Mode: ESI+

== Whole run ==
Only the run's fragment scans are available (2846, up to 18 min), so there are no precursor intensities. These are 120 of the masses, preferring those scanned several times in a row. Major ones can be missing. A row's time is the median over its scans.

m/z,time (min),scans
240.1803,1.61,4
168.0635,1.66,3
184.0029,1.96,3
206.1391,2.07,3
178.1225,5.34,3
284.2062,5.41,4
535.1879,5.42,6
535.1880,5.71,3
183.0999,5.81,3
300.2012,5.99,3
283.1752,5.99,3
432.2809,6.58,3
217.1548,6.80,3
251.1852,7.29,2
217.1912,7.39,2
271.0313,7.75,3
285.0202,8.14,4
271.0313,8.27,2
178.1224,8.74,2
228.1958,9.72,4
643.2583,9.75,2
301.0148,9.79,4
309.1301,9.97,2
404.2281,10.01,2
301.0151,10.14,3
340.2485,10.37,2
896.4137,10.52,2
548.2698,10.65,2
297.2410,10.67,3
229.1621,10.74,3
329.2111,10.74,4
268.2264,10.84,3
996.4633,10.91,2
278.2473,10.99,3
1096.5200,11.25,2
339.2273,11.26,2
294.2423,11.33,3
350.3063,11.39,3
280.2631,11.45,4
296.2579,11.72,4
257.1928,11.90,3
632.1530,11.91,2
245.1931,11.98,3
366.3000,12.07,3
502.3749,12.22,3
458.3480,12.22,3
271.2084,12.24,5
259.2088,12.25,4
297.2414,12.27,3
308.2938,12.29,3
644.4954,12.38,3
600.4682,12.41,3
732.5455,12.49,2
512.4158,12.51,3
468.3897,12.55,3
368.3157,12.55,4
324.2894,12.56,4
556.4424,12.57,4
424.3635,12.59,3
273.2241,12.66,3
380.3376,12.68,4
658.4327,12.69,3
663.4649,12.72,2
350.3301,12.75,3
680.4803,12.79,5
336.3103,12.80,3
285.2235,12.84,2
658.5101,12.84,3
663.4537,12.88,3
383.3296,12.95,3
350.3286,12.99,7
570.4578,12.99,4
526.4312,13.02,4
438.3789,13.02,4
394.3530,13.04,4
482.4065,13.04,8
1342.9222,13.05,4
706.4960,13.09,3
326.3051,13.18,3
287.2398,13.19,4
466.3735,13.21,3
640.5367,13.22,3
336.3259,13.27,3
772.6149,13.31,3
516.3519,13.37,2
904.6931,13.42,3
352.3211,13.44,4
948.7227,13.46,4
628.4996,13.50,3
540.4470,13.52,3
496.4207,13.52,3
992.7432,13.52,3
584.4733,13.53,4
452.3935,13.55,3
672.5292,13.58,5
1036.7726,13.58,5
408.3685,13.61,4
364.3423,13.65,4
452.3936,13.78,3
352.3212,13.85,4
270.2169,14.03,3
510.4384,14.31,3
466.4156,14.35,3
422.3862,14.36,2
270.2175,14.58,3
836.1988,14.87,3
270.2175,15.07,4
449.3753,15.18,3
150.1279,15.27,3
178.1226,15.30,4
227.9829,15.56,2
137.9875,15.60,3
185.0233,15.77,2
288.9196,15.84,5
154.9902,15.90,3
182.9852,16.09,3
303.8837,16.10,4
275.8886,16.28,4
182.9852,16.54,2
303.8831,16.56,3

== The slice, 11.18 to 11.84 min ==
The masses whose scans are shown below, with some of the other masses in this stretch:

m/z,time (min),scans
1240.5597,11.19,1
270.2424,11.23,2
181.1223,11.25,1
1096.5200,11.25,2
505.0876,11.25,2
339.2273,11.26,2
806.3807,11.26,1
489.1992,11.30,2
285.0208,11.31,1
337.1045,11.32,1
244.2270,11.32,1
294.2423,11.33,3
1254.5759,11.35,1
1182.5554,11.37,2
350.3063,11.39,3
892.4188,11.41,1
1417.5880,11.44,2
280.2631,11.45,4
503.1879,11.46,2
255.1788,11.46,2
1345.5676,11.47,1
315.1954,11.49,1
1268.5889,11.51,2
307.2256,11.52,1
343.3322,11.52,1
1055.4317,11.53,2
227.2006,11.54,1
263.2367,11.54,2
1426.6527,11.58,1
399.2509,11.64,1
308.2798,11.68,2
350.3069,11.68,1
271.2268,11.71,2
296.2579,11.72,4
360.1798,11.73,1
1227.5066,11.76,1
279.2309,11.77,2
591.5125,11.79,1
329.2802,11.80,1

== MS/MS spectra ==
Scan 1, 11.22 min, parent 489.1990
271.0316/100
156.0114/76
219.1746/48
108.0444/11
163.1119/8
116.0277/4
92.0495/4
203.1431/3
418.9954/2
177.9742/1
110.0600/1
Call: C24H33N4O3S2+; most likely C24H32N4O3S2 as [M+H]+. No structure assigned. Likely class: Benzene and substituted derivatives.
Peak formulas, by exact mass:
m/z 108.0444 C6H6NO+
m/z 116.0277 C3H6N3S+
m/z 156.0114 C6H6NO2S+
m/z 163.1119 C11H15O+
m/z 219.1746 C15H23O+
m/z 271.0316 C9H11N4O2S2+

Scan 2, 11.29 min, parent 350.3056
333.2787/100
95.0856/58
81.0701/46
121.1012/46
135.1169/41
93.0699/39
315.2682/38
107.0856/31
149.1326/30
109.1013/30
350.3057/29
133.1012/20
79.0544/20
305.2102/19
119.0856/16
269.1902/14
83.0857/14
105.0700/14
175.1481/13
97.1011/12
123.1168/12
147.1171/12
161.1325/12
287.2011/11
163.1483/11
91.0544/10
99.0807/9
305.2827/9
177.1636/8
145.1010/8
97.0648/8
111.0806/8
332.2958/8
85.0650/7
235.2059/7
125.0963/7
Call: The ion is C22H40NO2+.
Peak formulas, by exact mass:
m/z 79.0544 C6H7+
m/z 81.0701 C6H9+
m/z 83.0857 C6H11+
m/z 85.0650 C5H9O+
m/z 91.0544 C7H7+
m/z 93.0699 C7H9+
m/z 95.0856 C7H11+
m/z 97.0648 C6H9O+
m/z 97.1011 C7H13+
m/z 99.0807 C6H11O+
m/z 105.0700 C8H9+
m/z 107.0856 C8H11+
m/z 109.1013 C8H13+
m/z 111.0806 C7H11O+
m/z 119.0856 C9H11+
m/z 121.1012 C9H13+
m/z 123.1168 C9H15+
m/z 125.0963 C8H13O+
m/z 133.1012 C10H13+
m/z 135.1169 C10H15+
m/z 145.1010 C11H13+
m/z 147.1171 C11H15+
m/z 149.1326 C11H17+
m/z 161.1325 C12H17+ (C10H23NO2 lost)
m/z 163.1483 C12H19+ (C10H21NO2 lost)
m/z 175.1481 C13H19+ (C9H21NO2 lost)
m/z 177.1636 C13H21+ (C9H19NO2 lost)
m/z 235.2059 C16H27O+ (C6H13NO lost)
m/z 305.2827 C21H37O+ (CH3NO lost)
m/z 315.2682 C22H35O+ (H2O + NH3 lost)
m/z 332.2958 C22H38NO+ (H2O lost)
m/z 333.2787 C22H37O2+ (NH3 lost)
m/z 350.3057 precursor

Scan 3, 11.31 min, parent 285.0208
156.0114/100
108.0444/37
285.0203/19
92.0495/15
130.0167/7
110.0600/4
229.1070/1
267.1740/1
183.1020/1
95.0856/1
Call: [M+H]+ of Sulfachloropyridazine (C10H9ClN4O2S); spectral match. Nc1ccc(S(=O)(=O)Nc2ccc(Cl)nn2)cc1. Class: Benzene and substituted derivatives.
Peak formulas, by exact mass:
m/z 92.0495 C6H6N+ from *c1ccc(N)cc1
m/z 108.0444 C6H6NO+ (C4H4ClN3OS lost)
m/z 110.0600 C6H8NO+ (C4H2ClN3OS lost)
m/z 130.0167 C4H5ClN3+ from *Nc1ccc(Cl)nn1
m/z 156.0114 C6H6NO2S+ from *S(=O)(=O)c1ccc(N)cc1
m/z 285.0203 precursor

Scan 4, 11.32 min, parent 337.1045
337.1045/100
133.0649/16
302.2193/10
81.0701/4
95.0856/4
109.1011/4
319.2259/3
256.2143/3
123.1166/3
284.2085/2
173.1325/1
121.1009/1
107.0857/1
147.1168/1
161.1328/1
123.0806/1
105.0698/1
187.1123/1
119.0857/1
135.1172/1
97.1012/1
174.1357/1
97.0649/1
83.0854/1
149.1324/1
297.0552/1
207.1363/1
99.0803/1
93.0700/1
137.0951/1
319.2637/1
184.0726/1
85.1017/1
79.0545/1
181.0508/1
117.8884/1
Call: Ion formula probably C18H18NaO5+.
Peak formulas, by exact mass:
m/z 79.0545 C6H7+
m/z 81.0701 C6H9+
m/z 83.0854 C6H11+
m/z 85.1017 C6H13+
m/z 93.0700 C7H9+
m/z 95.0856 C7H11+
m/z 97.0649 C6H9O+
m/z 97.1012 C7H13+
m/z 99.0803 C6H11O+
m/z 105.0698 C8H9+
m/z 107.0857 C8H11+
m/z 109.1011 C8H13+
m/z 119.0857 C9H11+
m/z 121.1009 C9H13+
m/z 123.0806 C8H11O+
m/z 133.0649 C9H9O+
m/z 135.1172 C10H15+
m/z 137.0951 C9H13O+
m/z 147.1168 C11H15+ (C7H3NaO5 lost)
m/z 187.1123 C13H15O+ (C5H3NaO4 lost)
m/z 337.1045 precursor

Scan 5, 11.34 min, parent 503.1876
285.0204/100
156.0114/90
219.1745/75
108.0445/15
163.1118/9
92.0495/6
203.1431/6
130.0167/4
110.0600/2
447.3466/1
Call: Ion formula probably C25H32ClN4O3S+. Likely class: Benzene and substituted derivatives.
Ranked candidates for C25H31ClN4O3S [M+H]+:
0.14 CC(C)(C)c1cc(CNc2ccc(S(=O)(=O)Nc3ccc(Cl)nn3)cc2)cc(C(C)(C)C)c1O (in silico)
0.86 something else
Peak formulas, by exact mass:
m/z 92.0495 C6H6N+
m/z 108.0445 C6H6NO+
m/z 130.0167 C4H5ClN3+
m/z 156.0114 C6H6NO2S+
m/z 163.1118 C11H15O+
m/z 203.1431 C14H19O+
m/z 219.1745 C15H23O+
m/z 285.0204 C10H10ClN4O2S+

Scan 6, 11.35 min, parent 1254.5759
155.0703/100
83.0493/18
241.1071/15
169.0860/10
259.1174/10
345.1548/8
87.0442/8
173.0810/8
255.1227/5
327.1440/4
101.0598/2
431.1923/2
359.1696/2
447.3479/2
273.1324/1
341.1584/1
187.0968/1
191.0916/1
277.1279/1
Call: By mass alone: 155.0703 C8H11O3+, 87.0442 C4H7O2+, 83.0493 C5H7O+.

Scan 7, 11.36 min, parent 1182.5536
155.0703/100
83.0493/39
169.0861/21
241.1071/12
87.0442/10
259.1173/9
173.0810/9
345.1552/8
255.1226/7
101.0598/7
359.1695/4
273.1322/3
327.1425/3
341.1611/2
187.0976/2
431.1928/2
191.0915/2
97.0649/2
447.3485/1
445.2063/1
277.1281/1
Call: By mass alone: 155.0703 C8H11O3+, 101.0598 C5H9O2+, 87.0442 C4H7O2+, 83.0493 C5H7O+.

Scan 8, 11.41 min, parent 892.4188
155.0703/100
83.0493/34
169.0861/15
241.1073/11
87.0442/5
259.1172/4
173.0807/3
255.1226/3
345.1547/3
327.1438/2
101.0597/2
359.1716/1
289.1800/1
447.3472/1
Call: By mass alone: 155.0703 C8H11O3+, 83.0493 C5H7O+.

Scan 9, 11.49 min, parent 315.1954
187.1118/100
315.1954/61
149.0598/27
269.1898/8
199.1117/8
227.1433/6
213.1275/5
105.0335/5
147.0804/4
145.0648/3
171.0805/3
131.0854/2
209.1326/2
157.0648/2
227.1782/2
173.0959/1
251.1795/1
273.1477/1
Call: Neutral formula C20H26O3 ([M+H]+); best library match 1,4a-dimethyl-9-oxo-7-propan-2-yl-3,4,10,10a-tetrahydro-2H-phenanthrene-1-carboxylic acid, SMILES CC(C)c1ccc2c(c1)C(=O)CC1C(C)(C(=O)O)CCCC21C. Compound class: Lipids and lipid-like molecules / Prenol lipids.
Peak formulas, by exact mass:
m/z 131.0854 C10H11+ (C10H16O3 lost)
m/z 145.0648 C10H9O+ (C10H18O2 lost)
m/z 147.0804 C10H11O+ (C10H16O2 lost)
m/z 171.0805 C12H11O+ (C8H16O2 lost)
m/z 173.0959 C12H13O+ (C8H14O2 lost)
m/z 187.1118 C13H15O+ (C7H12O2 lost)
m/z 199.1117 C14H15O+ (C6H12O2 lost)
m/z 209.1326 C16H17+ (C4H10O3 lost)
m/z 213.1275 C15H17O+ (C5H10O2 lost)
m/z 227.1433 C16H19O+ (C4H8O2 lost)
m/z 251.1795 C19H23+ (CH2O2 + H2O lost)
m/z 269.1898 C19H25O+ (CH2O2 lost)
m/z 273.1477 C17H21O3+ (C3H6 lost)
m/z 315.1954 precursor

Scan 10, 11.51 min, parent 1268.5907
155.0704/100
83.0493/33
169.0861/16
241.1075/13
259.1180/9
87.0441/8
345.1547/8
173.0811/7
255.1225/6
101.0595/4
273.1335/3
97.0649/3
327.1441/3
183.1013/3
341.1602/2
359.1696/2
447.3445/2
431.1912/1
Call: By mass alone: 155.0704 C8H11O3+, 87.0441 C4H7O2+, 83.0493 C5H7O+.

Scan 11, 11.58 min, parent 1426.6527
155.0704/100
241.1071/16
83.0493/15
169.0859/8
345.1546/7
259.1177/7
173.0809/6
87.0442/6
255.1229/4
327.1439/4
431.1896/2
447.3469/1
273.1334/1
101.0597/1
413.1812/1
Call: By mass alone: 155.0704 C8H11O3+, 87.0442 C4H7O2+, 83.0493 C5H7O+.

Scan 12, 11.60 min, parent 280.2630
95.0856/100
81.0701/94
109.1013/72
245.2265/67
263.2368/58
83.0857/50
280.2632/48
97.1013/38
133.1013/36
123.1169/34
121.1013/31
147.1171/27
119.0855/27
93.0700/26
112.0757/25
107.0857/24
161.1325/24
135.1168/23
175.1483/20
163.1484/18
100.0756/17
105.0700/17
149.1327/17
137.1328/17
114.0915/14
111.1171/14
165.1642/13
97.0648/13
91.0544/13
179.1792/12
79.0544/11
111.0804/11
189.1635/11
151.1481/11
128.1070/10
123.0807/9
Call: The ion is C18H34NO+. Likely class: Fatty Acyls.
Peak formulas, by exact mass:
m/z 79.0544 C6H7+
m/z 81.0701 C6H9+ (C12H25NO lost)
m/z 83.0857 C6H11+ (C12H23NO lost)
m/z 91.0544 C7H7+
m/z 93.0700 C7H9+ (C11H25NO lost)
m/z 95.0856 C7H11+ (C11H23NO lost)
m/z 97.0648 C6H9O+ (C12H25N lost)
m/z 97.1013 C7H13+ (C11H21NO lost)
m/z 100.0756 C5H10NO+ (C13H24 lost)
m/z 105.0700 C8H9+
m/z 107.0857 C8H11+ (C10H23NO lost)
m/z 109.1013 C8H13+ (C10H21NO lost)
m/z 111.0804 C7H11O+ (C11H23N lost)
m/z 111.1171 C8H15+ (C10H19NO lost)
m/z 112.0757 C6H10NO+ (C12H24 lost)
m/z 114.0915 C6H12NO+ (C12H22 lost)
m/z 119.0855 C9H11+
m/z 121.1013 C9H13+ (C9H21NO lost)
m/z 123.0807 C8H11O+ (C10H23N lost)
m/z 123.1169 C9H15+ (C9H19NO lost)
m/z 128.1070 C7H14NO+ (C11H20 lost)
m/z 133.1013 C10H13+
m/z 135.1168 C10H15+ (C8H19NO lost)
m/z 137.1328 C10H17+ (C8H17NO lost)
m/z 147.1171 C11H15+
m/z 149.1327 C11H17+ (C7H17NO lost)
m/z 151.1481 C11H19+ (C7H15NO lost)
m/z 163.1484 C12H19+ (C6H15NO lost)
m/z 165.1642 C12H21+ (C6H13NO lost)
m/z 179.1792 C13H23+ (C5H11NO lost)
m/z 245.2265 C18H29+ (H2O + NH3 lost)
m/z 263.2368 C18H31O+ (NH3 lost)
m/z 280.2632 precursor

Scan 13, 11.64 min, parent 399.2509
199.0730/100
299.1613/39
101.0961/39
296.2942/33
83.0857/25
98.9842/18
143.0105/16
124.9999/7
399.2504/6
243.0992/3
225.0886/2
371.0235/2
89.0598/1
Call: Level 3: C18H39O7P | [M+H]+ | Tri(butoxyethyl)phosphate or isomer | CCCCOCCOP(=O)(OCCOCCCC)OCCOCCCC. Belongs to Organic acids and derivatives / Organic phosphoric acids and derivatives.
Peak formulas, by exact mass:
m/z 83.0857 C6H11+
m/z 98.9842 H4O4P+
m/z 101.0961 C6H13O+
m/z 124.9999 C2H6O4P+
m/z 143.0105 C2H8O5P+
m/z 199.0730 C6H16O5P+
m/z 225.0886 C8H18O5P+ (C10H22O2 lost)
m/z 243.0992 C8H20O6P+ (C10H20O lost)
m/z 299.1613 C12H28O6P+ (C6H12O lost)
m/z 399.2504 precursor

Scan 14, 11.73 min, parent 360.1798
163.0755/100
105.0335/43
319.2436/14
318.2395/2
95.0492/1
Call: The ion is C20H26NO5+.
Peak formulas, by exact mass:
m/z 105.0335 C7H5O+
m/z 163.0755 C10H11O2+ (C10H15NO3 lost)

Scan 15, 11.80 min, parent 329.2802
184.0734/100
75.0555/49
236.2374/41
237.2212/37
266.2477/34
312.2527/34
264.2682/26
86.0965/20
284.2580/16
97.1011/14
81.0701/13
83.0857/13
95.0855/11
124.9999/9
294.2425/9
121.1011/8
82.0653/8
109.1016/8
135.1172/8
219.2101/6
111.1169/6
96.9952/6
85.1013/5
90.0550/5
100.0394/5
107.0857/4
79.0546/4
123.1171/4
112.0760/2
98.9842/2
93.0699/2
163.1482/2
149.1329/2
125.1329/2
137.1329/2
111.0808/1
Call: Mass differences fit NH3 to 312.2527, CH3NO to 284.2580. By mass alone: 135.1172 C10H15+, 121.1011 C9H13+, 111.1169 C8H15+, 109.1016 C8H13+, 100.0394 C4H6NO2+, 97.1011 C7H13+, 95.0855 C7H11+, 90.0550 C3H8NO2+, 86.0965 C5H12N+, 85.1013 C6H13+, 83.0857 C6H11+, 82.0653 C5H8N+, 81.0701 C6H9+, 75.0555 C2H7N2O+.

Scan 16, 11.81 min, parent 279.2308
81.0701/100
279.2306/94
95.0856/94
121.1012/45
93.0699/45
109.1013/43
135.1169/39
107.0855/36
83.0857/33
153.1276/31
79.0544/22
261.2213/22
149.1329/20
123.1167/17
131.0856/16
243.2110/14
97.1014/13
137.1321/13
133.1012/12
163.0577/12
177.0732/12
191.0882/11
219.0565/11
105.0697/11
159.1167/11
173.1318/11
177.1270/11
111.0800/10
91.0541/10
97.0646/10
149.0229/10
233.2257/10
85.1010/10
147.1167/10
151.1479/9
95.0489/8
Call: The ion is C18H31O2+. Likely class: Fatty Acyls.
Peak formulas, by exact mass:
m/z 79.0544 C6H7+
m/z 81.0701 C6H9+ (C12H22O2 lost)
m/z 83.0857 C6H11+ (C12H20O2 lost)
m/z 85.1010 C6H13+ (C12H18O2 lost)
m/z 91.0541 C7H7+ (C11H24O2 lost)
m/z 93.0699 C7H9+ (C11H22O2 lost)
m/z 95.0489 C6H7O+ (C12H24O lost)
m/z 95.0856 C7H11+ (C11H20O2 lost)
m/z 97.0646 C6H9O+ (C12H22O lost)
m/z 97.1014 C7H13+ (C11H18O2 lost)
m/z 105.0697 C8H9+ (C10H22O2 lost)
m/z 107.0855 C8H11+ (C10H20O2 lost)
m/z 109.1013 C8H13+ (C10H18O2 lost)
m/z 111.0800 C7H11O+ (C11H20O lost)
m/z 121.1012 C9H13+ (C9H18O2 lost)
m/z 123.1167 C9H15+ (C9H16O2 lost)
m/z 131.0856 C10H11+
m/z 133.1012 C10H13+ (C8H18O2 lost)
m/z 135.1169 C10H15+ (C8H16O2 lost)
m/z 137.1321 C10H17+ (C8H14O2 lost)
m/z 147.1167 C11H15+ (C7H16O2 lost)
m/z 149.1329 C11H17+ (C7H14O2 lost)
m/z 151.1479 C11H19+ (C7H12O2 lost)
m/z 153.1276 C10H17O+ (C8H14O lost)
m/z 177.1270 C12H17O+ (C6H14O lost)
m/z 233.2257 C17H29+ (CH2O2 lost)
m/z 243.2110 C18H27+ (2 H2O lost)
m/z 261.2213 C18H29O+ (H2O lost)
m/z 279.2306 precursor

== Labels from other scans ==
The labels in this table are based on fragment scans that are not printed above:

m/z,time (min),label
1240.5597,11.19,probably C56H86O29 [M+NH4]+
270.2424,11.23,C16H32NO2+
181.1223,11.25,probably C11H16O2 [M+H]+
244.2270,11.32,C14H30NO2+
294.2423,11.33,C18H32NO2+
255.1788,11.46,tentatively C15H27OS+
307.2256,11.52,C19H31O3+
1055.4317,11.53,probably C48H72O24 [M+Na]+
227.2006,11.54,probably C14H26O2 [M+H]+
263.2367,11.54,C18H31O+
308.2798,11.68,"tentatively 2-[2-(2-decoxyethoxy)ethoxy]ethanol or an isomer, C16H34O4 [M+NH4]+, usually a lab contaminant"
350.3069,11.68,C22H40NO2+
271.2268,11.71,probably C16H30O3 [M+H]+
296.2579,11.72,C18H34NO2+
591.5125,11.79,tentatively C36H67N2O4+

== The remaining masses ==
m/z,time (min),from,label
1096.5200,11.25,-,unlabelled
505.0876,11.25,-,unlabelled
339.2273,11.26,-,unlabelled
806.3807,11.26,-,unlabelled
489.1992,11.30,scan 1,probably C24H32N4O3S2 [M+H]+
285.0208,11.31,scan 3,"putatively Sulfachloropyridazine, C10H9ClN4O2S [M+H]+, often an added standard"
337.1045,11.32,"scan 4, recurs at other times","tentatively C18H18NaO5+ (perhaps background, or a peak's tail)"
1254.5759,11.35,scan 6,unlabelled
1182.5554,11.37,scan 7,unlabelled
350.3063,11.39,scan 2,C22H40NO2+
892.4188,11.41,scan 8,unlabelled
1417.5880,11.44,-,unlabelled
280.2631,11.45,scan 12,C18H34NO+
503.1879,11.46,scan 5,tentatively C25H32ClN4O3S+
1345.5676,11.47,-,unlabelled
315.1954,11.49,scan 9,"putatively 1,4a-dimethyl-9-oxo-7-propan-2-yl-3,4,10,10a-tetrahydro-2H-phenanthrene-1-carboxylic acid, C20H26O3 [M+H]+"
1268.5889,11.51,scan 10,unlabelled
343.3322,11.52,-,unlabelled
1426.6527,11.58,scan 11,unlabelled
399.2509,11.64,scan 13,"tentatively Tri(butoxyethyl)phosphate or an isomer, C18H39O7P [M+H]+, usually a lab contaminant"
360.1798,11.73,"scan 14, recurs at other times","C20H26NO5+ (perhaps background, or a peak's tail)"
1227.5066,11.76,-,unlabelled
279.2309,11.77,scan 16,C18H31O2+
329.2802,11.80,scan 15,unlabelled